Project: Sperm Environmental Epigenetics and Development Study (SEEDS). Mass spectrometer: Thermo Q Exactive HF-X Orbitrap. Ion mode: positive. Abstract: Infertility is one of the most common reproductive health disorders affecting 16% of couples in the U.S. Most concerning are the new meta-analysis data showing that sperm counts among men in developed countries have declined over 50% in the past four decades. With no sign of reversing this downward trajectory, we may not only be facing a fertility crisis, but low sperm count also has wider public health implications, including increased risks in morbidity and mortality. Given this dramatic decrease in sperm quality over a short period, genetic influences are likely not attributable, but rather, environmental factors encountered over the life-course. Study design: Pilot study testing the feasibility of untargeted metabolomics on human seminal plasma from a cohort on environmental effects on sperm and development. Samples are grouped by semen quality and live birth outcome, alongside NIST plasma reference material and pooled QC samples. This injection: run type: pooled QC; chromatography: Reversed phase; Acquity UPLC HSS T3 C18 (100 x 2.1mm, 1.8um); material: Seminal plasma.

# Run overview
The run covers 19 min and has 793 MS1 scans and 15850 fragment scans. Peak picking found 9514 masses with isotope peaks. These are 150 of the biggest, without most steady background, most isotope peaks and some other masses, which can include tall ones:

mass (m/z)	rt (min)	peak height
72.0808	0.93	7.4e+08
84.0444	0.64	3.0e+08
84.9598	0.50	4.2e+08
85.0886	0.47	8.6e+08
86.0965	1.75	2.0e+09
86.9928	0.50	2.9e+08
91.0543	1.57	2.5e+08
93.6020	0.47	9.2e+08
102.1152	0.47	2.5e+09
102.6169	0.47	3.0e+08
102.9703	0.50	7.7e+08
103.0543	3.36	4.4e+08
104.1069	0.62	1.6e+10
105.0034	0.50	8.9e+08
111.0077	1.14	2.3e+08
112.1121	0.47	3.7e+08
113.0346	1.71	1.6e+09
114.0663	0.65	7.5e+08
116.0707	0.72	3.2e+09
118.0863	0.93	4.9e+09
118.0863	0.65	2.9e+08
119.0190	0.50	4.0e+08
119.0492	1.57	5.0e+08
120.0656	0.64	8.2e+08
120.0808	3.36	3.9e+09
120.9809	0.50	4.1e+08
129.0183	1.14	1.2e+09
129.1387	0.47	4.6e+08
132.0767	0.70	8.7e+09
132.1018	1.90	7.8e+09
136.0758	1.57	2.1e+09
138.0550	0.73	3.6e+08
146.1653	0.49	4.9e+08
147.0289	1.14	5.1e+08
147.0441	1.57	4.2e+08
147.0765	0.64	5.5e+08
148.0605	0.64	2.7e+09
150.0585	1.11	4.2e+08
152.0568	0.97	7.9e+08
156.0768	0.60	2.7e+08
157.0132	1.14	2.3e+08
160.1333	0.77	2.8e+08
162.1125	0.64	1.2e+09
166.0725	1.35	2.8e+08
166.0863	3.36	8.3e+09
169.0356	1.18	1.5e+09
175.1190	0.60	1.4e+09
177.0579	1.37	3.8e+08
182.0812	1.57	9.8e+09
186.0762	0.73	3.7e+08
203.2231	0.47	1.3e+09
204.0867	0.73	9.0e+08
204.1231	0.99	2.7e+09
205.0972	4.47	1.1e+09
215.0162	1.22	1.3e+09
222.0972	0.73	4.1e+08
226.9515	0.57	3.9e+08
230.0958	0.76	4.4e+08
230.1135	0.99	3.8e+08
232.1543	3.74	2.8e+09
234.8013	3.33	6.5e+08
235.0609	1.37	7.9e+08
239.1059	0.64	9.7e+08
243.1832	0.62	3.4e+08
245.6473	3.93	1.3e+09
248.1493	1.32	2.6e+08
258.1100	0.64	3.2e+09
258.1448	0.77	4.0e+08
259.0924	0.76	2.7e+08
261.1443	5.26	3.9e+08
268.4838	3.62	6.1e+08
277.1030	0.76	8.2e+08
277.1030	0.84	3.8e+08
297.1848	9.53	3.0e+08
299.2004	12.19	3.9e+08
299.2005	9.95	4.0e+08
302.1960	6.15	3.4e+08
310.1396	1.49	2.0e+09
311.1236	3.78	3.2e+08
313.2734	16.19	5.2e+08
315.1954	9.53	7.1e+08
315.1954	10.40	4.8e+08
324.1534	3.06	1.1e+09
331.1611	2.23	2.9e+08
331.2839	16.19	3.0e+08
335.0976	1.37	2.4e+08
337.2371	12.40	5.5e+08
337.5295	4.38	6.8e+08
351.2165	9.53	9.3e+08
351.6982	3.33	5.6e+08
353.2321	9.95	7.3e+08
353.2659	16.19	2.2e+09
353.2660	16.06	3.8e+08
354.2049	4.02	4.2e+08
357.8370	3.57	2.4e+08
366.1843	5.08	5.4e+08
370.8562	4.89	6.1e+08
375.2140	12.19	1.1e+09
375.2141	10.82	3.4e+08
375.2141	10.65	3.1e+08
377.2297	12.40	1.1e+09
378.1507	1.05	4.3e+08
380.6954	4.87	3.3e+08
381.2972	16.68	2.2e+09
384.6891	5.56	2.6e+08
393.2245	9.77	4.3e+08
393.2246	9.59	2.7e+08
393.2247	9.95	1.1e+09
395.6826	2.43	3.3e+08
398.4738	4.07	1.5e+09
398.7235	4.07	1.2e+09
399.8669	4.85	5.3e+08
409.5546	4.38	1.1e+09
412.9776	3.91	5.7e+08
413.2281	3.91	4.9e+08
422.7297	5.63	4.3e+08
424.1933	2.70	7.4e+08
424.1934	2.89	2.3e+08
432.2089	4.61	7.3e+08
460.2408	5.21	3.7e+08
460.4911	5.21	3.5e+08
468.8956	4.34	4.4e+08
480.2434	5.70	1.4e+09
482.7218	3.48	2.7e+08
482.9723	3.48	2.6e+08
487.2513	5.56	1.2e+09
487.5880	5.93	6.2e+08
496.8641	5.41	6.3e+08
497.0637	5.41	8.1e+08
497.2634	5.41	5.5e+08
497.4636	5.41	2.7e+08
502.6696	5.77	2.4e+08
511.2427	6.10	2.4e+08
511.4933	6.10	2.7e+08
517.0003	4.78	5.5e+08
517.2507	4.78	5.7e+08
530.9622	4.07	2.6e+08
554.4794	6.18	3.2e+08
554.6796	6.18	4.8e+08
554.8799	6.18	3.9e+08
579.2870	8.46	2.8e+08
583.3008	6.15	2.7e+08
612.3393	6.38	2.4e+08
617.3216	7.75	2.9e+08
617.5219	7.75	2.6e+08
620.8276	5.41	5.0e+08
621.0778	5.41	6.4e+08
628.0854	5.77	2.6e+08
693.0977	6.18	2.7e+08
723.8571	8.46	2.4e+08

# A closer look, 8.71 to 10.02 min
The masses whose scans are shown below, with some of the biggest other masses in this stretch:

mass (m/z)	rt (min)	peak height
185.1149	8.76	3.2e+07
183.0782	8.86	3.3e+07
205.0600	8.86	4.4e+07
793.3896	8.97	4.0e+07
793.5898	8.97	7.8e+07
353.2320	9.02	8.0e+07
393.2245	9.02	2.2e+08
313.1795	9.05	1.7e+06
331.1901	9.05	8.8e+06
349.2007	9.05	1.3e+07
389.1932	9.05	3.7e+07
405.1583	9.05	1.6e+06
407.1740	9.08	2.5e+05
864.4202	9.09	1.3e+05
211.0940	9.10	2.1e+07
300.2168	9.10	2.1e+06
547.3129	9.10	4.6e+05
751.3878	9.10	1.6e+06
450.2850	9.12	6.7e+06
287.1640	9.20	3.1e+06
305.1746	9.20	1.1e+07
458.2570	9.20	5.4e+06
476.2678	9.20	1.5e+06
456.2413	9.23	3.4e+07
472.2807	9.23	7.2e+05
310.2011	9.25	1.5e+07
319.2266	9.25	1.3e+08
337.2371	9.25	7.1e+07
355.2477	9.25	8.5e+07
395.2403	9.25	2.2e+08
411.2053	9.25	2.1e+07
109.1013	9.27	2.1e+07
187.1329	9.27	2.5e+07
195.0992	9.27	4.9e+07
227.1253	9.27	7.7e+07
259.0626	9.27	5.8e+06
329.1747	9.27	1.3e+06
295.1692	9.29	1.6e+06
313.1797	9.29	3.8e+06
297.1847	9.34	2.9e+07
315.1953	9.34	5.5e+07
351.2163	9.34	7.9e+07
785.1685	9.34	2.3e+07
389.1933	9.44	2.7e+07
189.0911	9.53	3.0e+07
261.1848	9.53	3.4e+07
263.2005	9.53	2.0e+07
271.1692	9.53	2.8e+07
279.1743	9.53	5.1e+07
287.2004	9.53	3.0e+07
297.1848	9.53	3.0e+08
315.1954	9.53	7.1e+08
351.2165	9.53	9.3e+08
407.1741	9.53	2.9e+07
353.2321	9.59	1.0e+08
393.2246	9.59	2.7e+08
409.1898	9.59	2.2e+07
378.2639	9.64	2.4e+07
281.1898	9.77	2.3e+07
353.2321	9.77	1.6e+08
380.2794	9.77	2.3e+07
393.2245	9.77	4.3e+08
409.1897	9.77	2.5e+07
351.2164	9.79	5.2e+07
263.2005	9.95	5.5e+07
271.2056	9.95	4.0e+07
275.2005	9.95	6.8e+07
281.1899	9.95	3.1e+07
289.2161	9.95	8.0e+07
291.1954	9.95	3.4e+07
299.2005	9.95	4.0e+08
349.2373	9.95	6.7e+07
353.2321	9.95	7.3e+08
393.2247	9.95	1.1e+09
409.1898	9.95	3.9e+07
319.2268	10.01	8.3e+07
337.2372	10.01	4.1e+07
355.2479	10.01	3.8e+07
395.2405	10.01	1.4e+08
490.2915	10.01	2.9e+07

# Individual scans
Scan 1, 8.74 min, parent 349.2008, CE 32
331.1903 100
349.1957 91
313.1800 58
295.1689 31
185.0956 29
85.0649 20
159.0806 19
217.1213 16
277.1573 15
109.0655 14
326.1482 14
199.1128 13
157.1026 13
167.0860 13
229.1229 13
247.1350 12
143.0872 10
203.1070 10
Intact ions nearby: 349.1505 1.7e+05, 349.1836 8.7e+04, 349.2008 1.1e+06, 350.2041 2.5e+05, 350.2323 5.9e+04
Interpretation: Losses from the precursor: H2O to 331.1903, 2 H2O to 313.1800, 3 H2O to 295.1689. Fragments with one fitting formula: 167.0860 C13H11+, 85.0649 C5H9O+. Formula: undetermined. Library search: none.

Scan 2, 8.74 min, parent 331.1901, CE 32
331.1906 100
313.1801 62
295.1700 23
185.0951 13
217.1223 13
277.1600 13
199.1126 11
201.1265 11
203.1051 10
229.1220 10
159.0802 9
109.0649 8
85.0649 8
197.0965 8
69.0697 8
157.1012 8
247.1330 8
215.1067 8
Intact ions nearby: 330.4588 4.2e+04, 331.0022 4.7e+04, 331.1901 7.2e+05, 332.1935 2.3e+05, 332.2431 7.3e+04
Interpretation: Ion formula C20H27O4+; adduct and structure open. Confidence 1.00.
Peaks: 69.0697 = C5H9+; 85.0649 = C5H9O+; 109.0649 = C7H9O+; 157.1012 = C12H13+ (C8H14O4 lost); 159.0802 = C11H11O+ (C9H16O3 lost); 197.0965 = C14H13O+ (C6H14O3 lost); 199.1126 = C14H15O+ (C6H12O3 lost); 215.1067 = C14H15O2+ (C6H12O2 lost); 217.1223 = C14H17O2+ (C6H10O2 lost); 229.1220 = C15H17O2+ (C5H10O2 lost); 247.1330 = C15H19O3+ (C5H8O lost); 295.1700 = C20H23O2+ (2 H2O lost); 313.1801 = C20H25O3+ (H2O lost); 331.1906 = precursor

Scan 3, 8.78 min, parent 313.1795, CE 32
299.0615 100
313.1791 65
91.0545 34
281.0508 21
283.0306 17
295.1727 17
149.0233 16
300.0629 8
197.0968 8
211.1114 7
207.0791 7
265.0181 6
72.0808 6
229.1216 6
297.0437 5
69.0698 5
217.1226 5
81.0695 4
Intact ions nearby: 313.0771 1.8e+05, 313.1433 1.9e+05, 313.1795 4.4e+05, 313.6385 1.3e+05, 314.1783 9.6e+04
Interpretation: Appears at about the same time as scan 2, whose fragments include this mass, so it may be a piece formed before the scan. From this scan alone: Fragments with one fitting formula: 91.0545 C7H7+, 72.0808 C4H10N+. Formula: undetermined. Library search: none. The spectrum may be mixed.

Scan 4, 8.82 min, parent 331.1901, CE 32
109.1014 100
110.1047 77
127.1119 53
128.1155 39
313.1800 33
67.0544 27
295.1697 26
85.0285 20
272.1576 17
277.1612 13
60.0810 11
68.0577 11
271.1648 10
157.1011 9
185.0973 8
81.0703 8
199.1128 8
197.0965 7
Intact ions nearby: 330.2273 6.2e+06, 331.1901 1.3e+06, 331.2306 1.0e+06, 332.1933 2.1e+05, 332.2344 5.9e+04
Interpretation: Ion formula C20H27O4+; adduct and structure open. Confidence 0.98.
Peaks: 67.0544 = C5H7+; 81.0703 = C6H9+; 85.0285 = C4H5O2+; 109.1014 = C8H13+; 127.1119 = C8H15O+; 157.1011 = C12H13+ (C8H14O4 lost); 197.0965 = C14H13O+ (C6H14O3 lost); 199.1128 = C14H15O+ (C6H12O3 lost); 295.1697 = C20H23O2+ (2 H2O lost); 313.1800 = C20H25O3+ (H2O lost)

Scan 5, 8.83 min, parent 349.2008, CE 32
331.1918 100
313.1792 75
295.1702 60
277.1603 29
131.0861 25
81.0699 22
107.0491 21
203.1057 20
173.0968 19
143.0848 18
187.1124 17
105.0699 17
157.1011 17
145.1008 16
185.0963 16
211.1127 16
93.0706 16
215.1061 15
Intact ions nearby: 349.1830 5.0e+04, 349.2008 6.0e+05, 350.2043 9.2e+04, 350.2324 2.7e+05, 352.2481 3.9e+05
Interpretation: Ion formula C20H29O5+; adduct and structure open. Confidence 1.00.
Peaks: 81.0699 = C6H9+; 93.0706 = C7H9+; 105.0699 = C8H9+; 107.0491 = C7H7O+; 131.0861 = C10H11+; 143.0848 = C11H11+; 145.1008 = C11H13+; 157.1011 = C12H13+ (C8H16O5 lost); 173.0968 = C12H13O+ (C8H16O4 lost); 185.0963 = C13H13O+ (C7H16O4 lost); 187.1124 = C13H15O+ (C7H14O4 lost); 215.1061 = C14H15O2+ (C6H14O3 lost); 295.1702 = C20H23O2+ (3 H2O lost); 313.1792 = C20H25O3+ (2 H2O lost); 331.1918 = C20H27O4+ (H2O lost)

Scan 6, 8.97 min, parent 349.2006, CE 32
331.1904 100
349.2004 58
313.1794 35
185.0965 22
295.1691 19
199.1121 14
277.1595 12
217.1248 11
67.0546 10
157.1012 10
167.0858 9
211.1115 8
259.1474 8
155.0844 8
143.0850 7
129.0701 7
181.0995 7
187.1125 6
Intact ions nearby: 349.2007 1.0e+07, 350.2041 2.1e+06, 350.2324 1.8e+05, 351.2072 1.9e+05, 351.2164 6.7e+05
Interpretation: Ion formula C20H29O5+; adduct and structure open. Confidence 1.00.
Peaks: 67.0546 = C5H7+; 129.0701 = C10H9+; 143.0850 = C11H11+; 157.1012 = C12H13+ (C8H16O5 lost); 167.0858 = C13H11+; 185.0965 = C13H13O+ (C7H16O4 lost); 187.1125 = C13H15O+ (C7H14O4 lost); 199.1121 = C14H15O+ (C6H14O4 lost); 259.1474 = C20H19+; 277.1595 = C20H21O+; 295.1691 = C20H23O2+ (3 H2O lost); 313.1794 = C20H25O3+ (2 H2O lost); 331.1904 = C20H27O4+ (H2O lost); 349.2004 = precursor

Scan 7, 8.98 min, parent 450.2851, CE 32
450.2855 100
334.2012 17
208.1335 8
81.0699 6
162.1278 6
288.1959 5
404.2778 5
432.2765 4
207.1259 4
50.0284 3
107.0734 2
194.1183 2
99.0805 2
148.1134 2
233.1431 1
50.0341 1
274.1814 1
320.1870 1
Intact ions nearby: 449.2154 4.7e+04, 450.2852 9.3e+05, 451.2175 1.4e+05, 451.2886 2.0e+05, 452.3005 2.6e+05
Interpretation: Ion formula probably C25H40NO6+. Confidence 0.83.
Peaks: 81.0699 = C6H9+; 99.0805 = C6H11O+; 107.0734 = C7H9N+•; 162.1278 = C11H16N+; 194.1183 = C11H16NO2+; 207.1259 = C12H17NO2+•; 208.1335 = C12H18NO2+; 274.1814 = C17H24NO2+ (C8H16O4 lost); 288.1959 = C18H26NO2+ (C7H14O4 lost); 320.1870 = C18H26NO4+ (C7H14O2 lost); 334.2012 = C19H28NO4+ (C6H12O2 lost); 450.2855 = precursor

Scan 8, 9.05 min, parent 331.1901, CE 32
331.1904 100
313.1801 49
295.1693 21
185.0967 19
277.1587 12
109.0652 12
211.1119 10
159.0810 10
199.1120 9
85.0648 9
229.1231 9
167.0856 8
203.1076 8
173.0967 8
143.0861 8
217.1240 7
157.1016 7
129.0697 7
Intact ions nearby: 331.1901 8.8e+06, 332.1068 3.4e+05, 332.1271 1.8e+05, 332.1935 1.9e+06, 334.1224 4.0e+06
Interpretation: Ion formula C20H27O4+; adduct and structure open. Confidence 1.00.
Peaks: 85.0648 = C5H9O+; 109.0652 = C7H9O+; 129.0697 = C10H9+; 143.0861 = C11H11+ (C9H16O4 lost); 157.1016 = C12H13+ (C8H14O4 lost); 159.0810 = C11H11O+ (C9H16O3 lost); 167.0856 = C13H11+ (C7H16O4 lost); 173.0967 = C12H13O+ (C8H14O3 lost); 185.0967 = C13H13O+ (C7H14O3 lost); 199.1120 = C14H15O+ (C6H12O3 lost); 203.1076 = C13H15O2+ (C7H12O2 lost); 211.1119 = C15H15O+ (C5H12O3 lost); 229.1231 = C15H17O2+ (C5H10O2 lost); 277.1587 = C20H21O+ (3 H2O lost); 295.1693 = C20H23O2+ (2 H2O lost); 313.1801 = C20H25O3+ (H2O lost); 331.1904 = precursor

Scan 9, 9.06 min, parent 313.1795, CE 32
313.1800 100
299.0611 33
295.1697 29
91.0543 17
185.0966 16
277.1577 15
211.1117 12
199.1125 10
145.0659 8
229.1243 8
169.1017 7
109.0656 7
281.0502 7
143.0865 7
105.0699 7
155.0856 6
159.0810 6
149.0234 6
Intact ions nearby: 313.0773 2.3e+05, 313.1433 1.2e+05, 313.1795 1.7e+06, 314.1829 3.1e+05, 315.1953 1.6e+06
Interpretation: This mass peaks at the same time as that of scan 2, whose fragments include this mass, so it may be a piece formed before the scan. Going by this scan only: Losses from the precursor: H2O to 295.1697, 2 H2O to 277.1577. Fragments with one fitting formula: 169.1017 C13H13+, 155.0856 C12H11+, 105.0699 C8H9+, 91.0543 C7H7+. Formula: undetermined. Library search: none.

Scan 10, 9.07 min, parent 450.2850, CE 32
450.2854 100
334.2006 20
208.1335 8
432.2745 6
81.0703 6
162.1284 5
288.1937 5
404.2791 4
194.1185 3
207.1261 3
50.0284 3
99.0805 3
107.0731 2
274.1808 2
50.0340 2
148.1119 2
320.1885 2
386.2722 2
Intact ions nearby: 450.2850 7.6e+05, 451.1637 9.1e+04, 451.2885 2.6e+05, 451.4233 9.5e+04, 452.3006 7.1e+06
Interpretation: Ion formula probably C25H40NO6+. Confidence 0.83.
Peaks: 81.0703 = C6H9+; 99.0805 = C6H11O+; 107.0731 = C7H9N+•; 148.1119 = C10H14N+; 162.1284 = C11H16N+; 194.1185 = C11H16NO2+; 207.1261 = C12H17NO2+•; 208.1335 = C12H18NO2+; 274.1808 = C17H24NO2+ (C8H16O4 lost); 334.2006 = C19H28NO4+ (C6H12O2 lost); 404.2791 = C24H38NO4+ (CH2O2 lost); 432.2745 = C25H38NO5+ (H2O lost); 450.2854 = precursor

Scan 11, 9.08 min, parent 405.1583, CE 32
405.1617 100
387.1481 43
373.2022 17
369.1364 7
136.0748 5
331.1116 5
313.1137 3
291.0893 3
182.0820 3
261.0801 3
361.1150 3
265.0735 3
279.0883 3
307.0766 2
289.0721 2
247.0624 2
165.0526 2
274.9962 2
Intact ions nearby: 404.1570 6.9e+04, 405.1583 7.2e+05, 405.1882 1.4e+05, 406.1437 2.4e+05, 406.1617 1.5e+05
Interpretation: Losses from the precursor: H2O to 387.1481, 2 H2O to 369.1364. Formula: undetermined. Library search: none.

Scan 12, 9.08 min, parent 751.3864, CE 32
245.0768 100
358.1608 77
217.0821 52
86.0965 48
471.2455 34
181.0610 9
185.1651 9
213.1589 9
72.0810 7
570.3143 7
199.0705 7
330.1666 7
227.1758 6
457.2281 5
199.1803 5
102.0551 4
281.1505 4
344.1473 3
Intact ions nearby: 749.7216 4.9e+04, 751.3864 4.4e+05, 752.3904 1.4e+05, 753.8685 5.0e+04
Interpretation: Ion C35H55N6O12+, likely [M+H]+ of C35H54N6O12; structure open. Confidence 0.96.
Peaks: 72.0810 = C4H10N+; 86.0965 = C5H12N+; 102.0551 = C4H8NO2+; 181.0610 = C8H9N2O3+; 185.1651 = C10H21N2O+; 199.1803 = C11H23N2O+; 217.0821 = C8H13N2O5+; 227.1758 = C12H23N2O2+; 245.0768 = C9H13N2O6+; 330.1666 = C14H24N3O6+; 358.1608 = C15H24N3O7+; 570.3143 = C26H44N5O9+ (C9H11NO3 lost)

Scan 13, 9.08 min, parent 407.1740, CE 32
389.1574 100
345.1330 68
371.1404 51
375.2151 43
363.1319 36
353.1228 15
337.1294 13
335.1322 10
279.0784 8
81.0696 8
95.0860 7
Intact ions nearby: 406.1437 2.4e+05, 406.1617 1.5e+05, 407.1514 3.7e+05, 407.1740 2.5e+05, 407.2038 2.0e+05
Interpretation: Fragments with one fitting formula: 95.0860 C7H11+, 81.0696 C6H9+. Formula: undetermined. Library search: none. The spectrum may be mixed.

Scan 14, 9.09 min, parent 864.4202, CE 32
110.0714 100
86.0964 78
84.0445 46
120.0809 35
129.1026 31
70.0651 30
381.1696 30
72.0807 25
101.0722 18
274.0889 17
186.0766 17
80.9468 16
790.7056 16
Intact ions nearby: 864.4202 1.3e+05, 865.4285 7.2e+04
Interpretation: Fragments with one fitting formula: 129.1026 C6H13N2O+, 120.0809 C8H10N+, 110.0714 C5H8N3+, 86.0964 C5H12N+, 84.0445 C4H6NO+, 72.0807 C4H10N+, 70.0651 C4H8N+. Formula: undetermined. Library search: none.

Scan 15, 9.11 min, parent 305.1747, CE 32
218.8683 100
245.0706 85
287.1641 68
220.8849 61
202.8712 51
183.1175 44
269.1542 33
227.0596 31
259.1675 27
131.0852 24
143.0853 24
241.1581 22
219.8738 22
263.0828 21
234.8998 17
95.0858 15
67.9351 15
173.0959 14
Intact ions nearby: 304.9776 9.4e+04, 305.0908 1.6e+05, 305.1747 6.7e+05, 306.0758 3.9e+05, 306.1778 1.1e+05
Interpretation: Ion formula C18H25O4+; adduct and structure open. A better scan would help confirm this.

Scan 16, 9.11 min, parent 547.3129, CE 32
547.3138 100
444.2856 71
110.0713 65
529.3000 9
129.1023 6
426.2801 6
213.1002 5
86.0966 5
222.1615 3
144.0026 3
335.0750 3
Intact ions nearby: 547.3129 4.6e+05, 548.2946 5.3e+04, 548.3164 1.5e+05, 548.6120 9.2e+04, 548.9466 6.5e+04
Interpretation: Ion formula C28H43N4O7+; adduct and structure open. Confidence 0.97. Likely class: Carboxylic acids and derivatives. A better scan would help confirm this.
Peaks: 86.0966 = C5H12N+; 110.0713 = C5H8N3+; 129.1023 = C6H13N2O+; 444.2856 = C25H38N3O4+ (C3H5NO3 lost); 547.3138 = precursor

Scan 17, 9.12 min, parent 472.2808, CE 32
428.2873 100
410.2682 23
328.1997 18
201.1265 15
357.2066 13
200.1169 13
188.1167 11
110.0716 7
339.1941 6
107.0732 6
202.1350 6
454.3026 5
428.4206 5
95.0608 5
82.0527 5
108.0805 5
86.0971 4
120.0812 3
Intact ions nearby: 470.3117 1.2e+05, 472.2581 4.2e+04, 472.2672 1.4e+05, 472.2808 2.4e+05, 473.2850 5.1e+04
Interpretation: Fragments with one fitting formula: 110.0716 C5H8N3+, 95.0608 C5H7N2+. Formula: undetermined. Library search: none.

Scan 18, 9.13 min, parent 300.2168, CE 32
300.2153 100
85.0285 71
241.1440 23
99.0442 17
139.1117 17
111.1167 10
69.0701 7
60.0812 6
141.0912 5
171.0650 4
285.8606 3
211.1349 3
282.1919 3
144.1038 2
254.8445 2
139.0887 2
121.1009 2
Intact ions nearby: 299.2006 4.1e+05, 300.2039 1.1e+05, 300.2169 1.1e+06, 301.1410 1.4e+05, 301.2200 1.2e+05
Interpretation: acylcarnitine; CAR 9:1; C16H29NO4; [M+H]+. The chain is known only by its carbons and double bonds.
Peaks: 60.0812 = C3H10N+; 69.0701 = C5H9+; 85.0285 = C4H5O2+; 99.0442 = C5H7O2+; 111.1167 = C8H15+ (C8H15NO4 lost); 139.1117 = C9H15O+ (C7H15NO3 lost); 141.0912 = C8H13O2+ (C8H17NO2 lost); 171.0650 = C8H11O4+ (C8H19N lost); 241.1440 = C13H21O4+ (C3H9N lost); 300.2153 = precursor

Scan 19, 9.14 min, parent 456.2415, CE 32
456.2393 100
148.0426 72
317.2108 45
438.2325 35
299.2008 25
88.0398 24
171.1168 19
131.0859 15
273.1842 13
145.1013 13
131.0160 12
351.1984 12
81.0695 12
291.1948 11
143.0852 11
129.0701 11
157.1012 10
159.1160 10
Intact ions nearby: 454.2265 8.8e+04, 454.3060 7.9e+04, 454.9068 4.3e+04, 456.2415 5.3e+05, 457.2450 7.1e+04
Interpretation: Ion formula C23H38NO6S+; adduct and structure open. Confidence 0.99.
Peaks: 81.0695 = C6H9+; 88.0398 = C3H6NO2+; 129.0701 = C10H9+; 131.0160 = C5H7O2S+; 131.0859 = C10H11+; 143.0852 = C11H11+; 145.1013 = C11H13+; 148.0426 = C5H10NO2S+; 157.1012 = C12H13+; 159.1160 = C12H15+; 171.1168 = C13H15+; 273.1842 = C18H25O2+ (C5H13NO4S lost); 291.1948 = C18H27O3+ (C5H11NO3S lost); 299.2008 = C20H27O2+; 317.2108 = C20H29O3+ (C3H9NO3S lost); 351.1984 = C20H31O3S+ (C3H7NO3 lost); 438.2325 = C23H36NO5S+ (H2O lost); 456.2393 = precursor

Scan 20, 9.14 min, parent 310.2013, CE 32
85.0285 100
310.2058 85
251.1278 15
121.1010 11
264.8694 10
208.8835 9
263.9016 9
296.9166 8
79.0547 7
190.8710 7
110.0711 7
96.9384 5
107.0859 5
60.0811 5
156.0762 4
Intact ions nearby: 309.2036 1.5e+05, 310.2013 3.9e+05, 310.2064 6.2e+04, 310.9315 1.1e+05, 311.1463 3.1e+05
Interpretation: Lipid: CAR 10:3 (C17H27NO4, [M+H]+).
Peaks: 60.0811 = C3H10N+; 79.0547 = C6H7+; 85.0285 = C4H5O2+; 107.0859 = C8H11+; 121.1010 = C9H13+ (C8H15NO4 lost); 251.1278 = C14H19O4+ (C3H9N lost)

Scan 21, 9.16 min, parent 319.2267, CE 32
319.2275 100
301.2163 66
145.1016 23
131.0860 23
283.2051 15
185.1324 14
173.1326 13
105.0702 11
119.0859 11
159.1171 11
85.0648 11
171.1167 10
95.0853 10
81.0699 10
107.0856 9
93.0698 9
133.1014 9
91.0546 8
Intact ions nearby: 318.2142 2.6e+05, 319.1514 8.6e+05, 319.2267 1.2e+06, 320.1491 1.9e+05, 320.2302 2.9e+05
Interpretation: Ion formula C20H31O3+; adduct and structure open. Confidence 1.00.
Peaks: 81.0699 = C6H9+; 85.0648 = C5H9O+; 91.0546 = C7H7+; 93.0698 = C7H9+; 95.0853 = C7H11+; 105.0702 = C8H9+; 107.0856 = C8H11+; 119.0859 = C9H11+; 131.0860 = C10H11+ (C10H20O3 lost); 133.1014 = C10H13+ (C10H18O3 lost); 145.1016 = C11H13+ (C9H18O3 lost); 159.1171 = C12H15+ (C8H16O3 lost); 171.1167 = C13H15+ (C7H16O3 lost); 173.1326 = C13H17+ (C7H14O3 lost); 185.1324 = C14H17+ (C6H14O3 lost); 283.2051 = C20H27O+ (2 H2O lost); 301.2163 = C20H29O2+ (H2O lost); 319.2275 = precursor

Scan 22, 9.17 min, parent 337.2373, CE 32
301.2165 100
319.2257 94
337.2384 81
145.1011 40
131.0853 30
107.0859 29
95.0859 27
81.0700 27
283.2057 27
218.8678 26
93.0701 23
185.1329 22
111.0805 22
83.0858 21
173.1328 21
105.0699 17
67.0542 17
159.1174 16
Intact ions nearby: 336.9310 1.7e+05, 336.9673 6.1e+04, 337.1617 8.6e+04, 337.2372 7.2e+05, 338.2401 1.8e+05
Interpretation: Ion formula C20H33O4+; adduct and structure open. Confidence 1.00.
Peaks: 67.0542 = C5H7+; 81.0700 = C6H9+; 83.0858 = C6H11+; 93.0701 = C7H9+; 95.0859 = C7H11+; 105.0699 = C8H9+; 107.0859 = C8H11+; 111.0805 = C7H11O+; 131.0853 = C10H11+; 145.1011 = C11H13+ (C9H20O4 lost); 159.1174 = C12H15+ (C8H18O4 lost); 173.1328 = C13H17+ (C7H16O4 lost); 185.1329 = C14H17+; 283.2057 = C20H27O+ (3 H2O lost); 301.2165 = C20H29O2+ (2 H2O lost); 337.2384 = precursor

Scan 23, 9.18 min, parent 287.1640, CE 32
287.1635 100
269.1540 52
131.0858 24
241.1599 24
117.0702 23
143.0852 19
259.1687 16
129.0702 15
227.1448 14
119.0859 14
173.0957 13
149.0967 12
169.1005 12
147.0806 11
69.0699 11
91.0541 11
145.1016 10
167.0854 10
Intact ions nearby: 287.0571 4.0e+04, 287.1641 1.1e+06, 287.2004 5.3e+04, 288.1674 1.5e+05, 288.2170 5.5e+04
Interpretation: Ion formula C18H23O3+; adduct and structure open. Confidence 1.00.
Peaks: 69.0699 = C5H9+; 91.0541 = C7H7+ (C11H16O3 lost); 117.0702 = C9H9+ (C9H14O3 lost); 119.0859 = C9H11+ (C9H12O3 lost); 129.0702 = C10H9+ (C8H14O3 lost); 131.0858 = C10H11+ (C8H12O3 lost); 143.0852 = C11H11+ (C7H12O3 lost); 145.1016 = C11H13+ (C7H10O3 lost); 147.0806 = C10H11O+ (C8H12O2 lost); 149.0967 = C10H13O+ (C8H10O2 lost); 167.0854 = C13H11+ (C5H12O3 lost); 169.1005 = C13H13+ (C5H10O3 lost); 173.0957 = C12H13O+ (C6H10O2 lost); 259.1687 = C17H23O2+ (CO lost); 269.1540 = C18H21O2+ (H2O lost); 287.1635 = precursor

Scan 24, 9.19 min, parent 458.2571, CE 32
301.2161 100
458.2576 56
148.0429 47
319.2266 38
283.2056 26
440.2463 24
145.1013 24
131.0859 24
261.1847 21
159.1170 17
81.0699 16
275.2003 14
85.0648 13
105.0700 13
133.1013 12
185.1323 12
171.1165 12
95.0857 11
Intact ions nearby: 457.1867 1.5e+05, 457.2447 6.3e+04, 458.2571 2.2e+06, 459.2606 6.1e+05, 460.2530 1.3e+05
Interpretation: Ion formula C23H40NO6S+; adduct and structure open. Confidence 0.99.
Peaks: 81.0699 = C6H9+; 85.0648 = C5H9O+; 95.0857 = C7H11+; 105.0700 = C8H9+; 131.0859 = C10H11+; 133.1013 = C10H13+; 145.1013 = C11H13+; 148.0429 = C5H10NO2S+; 159.1170 = C12H15+; 171.1165 = C13H15+; 185.1323 = C14H17+; 261.1847 = C17H25O2+ (C6H15NO4S lost); 275.2003 = C18H27O2+ (C5H13NO4S lost); 283.2056 = C20H27O+; 301.2161 = C20H29O2+; 319.2266 = C20H31O3+ (C3H9NO3S lost); 440.2463 = C23H38NO5S+ (H2O lost); 458.2576 = precursor

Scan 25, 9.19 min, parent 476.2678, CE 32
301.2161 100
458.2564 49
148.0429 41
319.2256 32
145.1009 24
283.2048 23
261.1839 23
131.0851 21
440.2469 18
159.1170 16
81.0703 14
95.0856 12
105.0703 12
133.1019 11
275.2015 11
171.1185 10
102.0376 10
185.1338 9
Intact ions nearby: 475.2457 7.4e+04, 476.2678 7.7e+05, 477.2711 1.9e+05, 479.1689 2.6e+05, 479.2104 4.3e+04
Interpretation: Ion C23H42NO7S+, likely [M+H]+ of C23H41NO7S; structure open. Confidence 0.98. Likely class: Fatty Acyls.
Peaks: 81.0703 = C6H9+; 95.0856 = C7H11+; 102.0376 = C4H8NS+; 105.0703 = C8H9+; 131.0851 = C10H11+; 133.1019 = C10H13+; 145.1009 = C11H13+; 148.0429 = C5H10NO2S+; 159.1170 = C12H15+; 275.2015 = C18H27O2+; 301.2161 = C20H29O2+; 440.2469 = C23H38NO5S+ (2 H2O lost); 458.2564 = C23H40NO6S+ (H2O lost)

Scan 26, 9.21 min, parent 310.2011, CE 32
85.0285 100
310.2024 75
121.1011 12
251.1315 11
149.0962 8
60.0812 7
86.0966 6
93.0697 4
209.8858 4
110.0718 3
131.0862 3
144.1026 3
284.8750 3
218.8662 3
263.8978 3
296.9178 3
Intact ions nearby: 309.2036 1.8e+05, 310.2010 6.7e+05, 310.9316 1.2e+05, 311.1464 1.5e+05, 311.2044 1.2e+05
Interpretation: Ion formula C17H28NO4+; adduct and structure open. Confidence 1.00. Likely class: Fatty Acyls.
Peaks: 60.0812 = C3H10N+; 85.0285 = C4H5O2+; 86.0966 = C5H12N+; 93.0697 = C7H9+; 121.1011 = C9H13+ (C8H15NO4 lost); 149.0962 = C10H13O+ (C7H15NO3 lost); 310.2024 = precursor

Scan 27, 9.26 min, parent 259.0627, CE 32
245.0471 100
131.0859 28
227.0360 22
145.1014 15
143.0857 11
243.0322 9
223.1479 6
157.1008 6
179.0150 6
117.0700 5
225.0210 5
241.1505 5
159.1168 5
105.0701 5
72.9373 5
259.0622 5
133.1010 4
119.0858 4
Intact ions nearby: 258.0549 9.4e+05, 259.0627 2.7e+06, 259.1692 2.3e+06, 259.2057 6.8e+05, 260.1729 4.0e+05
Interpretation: Fragments with one fitting formula: 143.0857 C11H11+, 131.0859 C10H11+, 117.0700 C9H9+. Formula: undetermined. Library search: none. The spectrum may be mixed.

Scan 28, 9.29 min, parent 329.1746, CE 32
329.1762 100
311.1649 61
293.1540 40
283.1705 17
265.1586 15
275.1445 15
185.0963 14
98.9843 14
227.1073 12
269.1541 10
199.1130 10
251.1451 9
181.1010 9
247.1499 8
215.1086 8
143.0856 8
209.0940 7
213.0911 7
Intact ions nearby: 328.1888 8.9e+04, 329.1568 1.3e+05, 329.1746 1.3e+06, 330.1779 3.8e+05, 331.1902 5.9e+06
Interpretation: Ion formula C20H25O4+; adduct and structure open. Confidence 0.99.
Peaks: 143.0856 = C11H11+ (C9H14O4 lost); 181.1010 = C14H13+ (C6H12O4 lost); 185.0963 = C13H13O+ (C7H12O3 lost); 213.0911 = C14H13O2+ (C6H12O2 lost); 227.1073 = C15H15O2+ (C5H10O2 lost); 265.1586 = C19H21O+ (CH2O2 + H2O lost); 269.1541 = C18H21O2+ (C2H4O2 lost); 283.1705 = C19H23O2+ (CH2O2 lost); 293.1540 = C20H21O2+ (2 H2O lost); 311.1649 = C20H23O3+ (H2O lost); 329.1762 = precursor

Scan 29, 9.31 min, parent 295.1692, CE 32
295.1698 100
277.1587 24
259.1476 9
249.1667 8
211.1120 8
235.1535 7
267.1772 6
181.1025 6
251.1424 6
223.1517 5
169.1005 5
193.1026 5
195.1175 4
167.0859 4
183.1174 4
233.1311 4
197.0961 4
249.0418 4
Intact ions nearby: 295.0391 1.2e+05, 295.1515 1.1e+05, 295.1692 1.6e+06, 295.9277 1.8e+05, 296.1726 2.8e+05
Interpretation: Ion formula C20H23O2+; adduct and structure open. Confidence 0.99.
Peaks: 167.0859 = C13H11+ (C7H12O2 lost); 169.1005 = C13H13+ (C7H10O2 lost); 183.1174 = C14H15+ (C6H8O2 lost); 195.1175 = C15H15+ (C5H8O2 lost); 197.0961 = C14H13O+ (C6H10O lost); 211.1120 = C15H15O+ (C5H8O lost); 251.1424 = C18H19O+ (C2H4O lost); 259.1476 = C20H19+ (2 H2O lost); 277.1587 = C20H21O+ (H2O lost); 295.1698 = precursor

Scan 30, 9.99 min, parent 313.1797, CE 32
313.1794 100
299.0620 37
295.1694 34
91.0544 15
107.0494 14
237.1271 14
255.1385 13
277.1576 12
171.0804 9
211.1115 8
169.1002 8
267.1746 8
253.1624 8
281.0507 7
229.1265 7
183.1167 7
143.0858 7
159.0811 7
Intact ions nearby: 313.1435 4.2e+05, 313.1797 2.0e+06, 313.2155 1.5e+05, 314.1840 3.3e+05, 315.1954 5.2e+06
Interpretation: Losses from the precursor: H2O to 295.1694, 2 H2O to 277.1576, CH2O2 to 267.1746. Fragments with one fitting formula: 143.0858 C11H11+, 107.0494 C7H7O+, 91.0544 C7H7+. Formula: undetermined. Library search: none.

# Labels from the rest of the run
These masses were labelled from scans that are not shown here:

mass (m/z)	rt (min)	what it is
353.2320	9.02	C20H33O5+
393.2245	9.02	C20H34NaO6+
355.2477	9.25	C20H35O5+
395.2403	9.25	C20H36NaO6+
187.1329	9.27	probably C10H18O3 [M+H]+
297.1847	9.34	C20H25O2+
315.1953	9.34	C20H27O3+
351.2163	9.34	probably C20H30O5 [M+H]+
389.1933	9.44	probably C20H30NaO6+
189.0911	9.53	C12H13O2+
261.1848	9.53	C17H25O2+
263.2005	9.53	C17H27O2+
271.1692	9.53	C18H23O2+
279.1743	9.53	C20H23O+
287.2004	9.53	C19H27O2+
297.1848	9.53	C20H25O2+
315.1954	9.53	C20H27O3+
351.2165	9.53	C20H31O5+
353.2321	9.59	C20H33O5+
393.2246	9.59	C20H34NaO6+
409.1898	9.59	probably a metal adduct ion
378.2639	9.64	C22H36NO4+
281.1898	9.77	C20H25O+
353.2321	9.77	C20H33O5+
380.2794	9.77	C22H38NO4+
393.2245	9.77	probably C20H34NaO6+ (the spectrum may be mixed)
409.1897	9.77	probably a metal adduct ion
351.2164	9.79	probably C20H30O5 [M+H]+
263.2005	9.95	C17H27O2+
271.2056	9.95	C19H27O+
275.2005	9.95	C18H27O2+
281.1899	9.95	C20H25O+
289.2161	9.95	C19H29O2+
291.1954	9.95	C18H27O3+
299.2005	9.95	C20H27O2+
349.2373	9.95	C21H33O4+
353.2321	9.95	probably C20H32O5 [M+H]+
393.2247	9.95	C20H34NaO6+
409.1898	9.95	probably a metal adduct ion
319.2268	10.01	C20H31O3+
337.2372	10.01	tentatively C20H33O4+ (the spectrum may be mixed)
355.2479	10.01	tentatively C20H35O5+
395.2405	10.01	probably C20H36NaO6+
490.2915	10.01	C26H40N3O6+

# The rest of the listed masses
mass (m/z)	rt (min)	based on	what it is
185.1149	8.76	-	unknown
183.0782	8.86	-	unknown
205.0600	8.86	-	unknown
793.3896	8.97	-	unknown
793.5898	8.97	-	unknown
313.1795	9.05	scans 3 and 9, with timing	probably an in-source fragment of the molecule that gives 331.1901 (C20H27O4+)
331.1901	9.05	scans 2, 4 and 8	C20H27O4+
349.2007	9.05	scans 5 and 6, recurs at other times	C20H29O5+ (perhaps background, or a peak's tail)
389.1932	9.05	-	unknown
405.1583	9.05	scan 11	unknown
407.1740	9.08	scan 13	unknown
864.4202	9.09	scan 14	unknown
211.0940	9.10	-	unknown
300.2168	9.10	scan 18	CAR 9:1, C16H29NO4 [M+H]+
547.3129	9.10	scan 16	probably C28H43N4O7+
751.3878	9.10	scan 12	probably C35H54N6O12 [M+H]+
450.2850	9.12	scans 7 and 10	tentatively C25H40NO6+
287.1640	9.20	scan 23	C18H23O3+
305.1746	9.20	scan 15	probably C18H25O4+
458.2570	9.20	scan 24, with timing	probably [M+H-H2O]+ of the molecule that gives 476.2678 (C23H41NO7S)
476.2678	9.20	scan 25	probably C23H41NO7S [M+H]+
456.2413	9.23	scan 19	C23H38NO6S+
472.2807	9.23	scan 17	unknown
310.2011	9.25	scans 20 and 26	CAR 10:3, C17H27NO4 [M+H]+
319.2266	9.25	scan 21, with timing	probably [M+H-2H2O]+ of the molecule that gives 355.2477 (C20H34O5)
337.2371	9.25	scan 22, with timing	probably [M+H-H2O]+ of the molecule that gives 355.2477 (C20H34O5)
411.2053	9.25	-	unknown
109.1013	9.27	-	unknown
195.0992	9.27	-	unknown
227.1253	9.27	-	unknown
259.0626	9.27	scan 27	unknown
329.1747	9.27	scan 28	C20H25O4+
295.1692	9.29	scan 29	C20H23O2+
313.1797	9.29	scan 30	unknown
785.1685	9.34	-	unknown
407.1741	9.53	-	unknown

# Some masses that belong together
- At 9.20 min, 2 masses probably come from one molecule, C23H41NO7S: 476.2678 [M+H]+ and 458.2570 [M+H-H2O]+.
- At 9.25 min, 3 masses probably come from one molecule, C20H34O5: 355.2477 [M+H]+, 337.2371 [M+H-H2O]+ and 319.2266 [M+H-2H2O]+.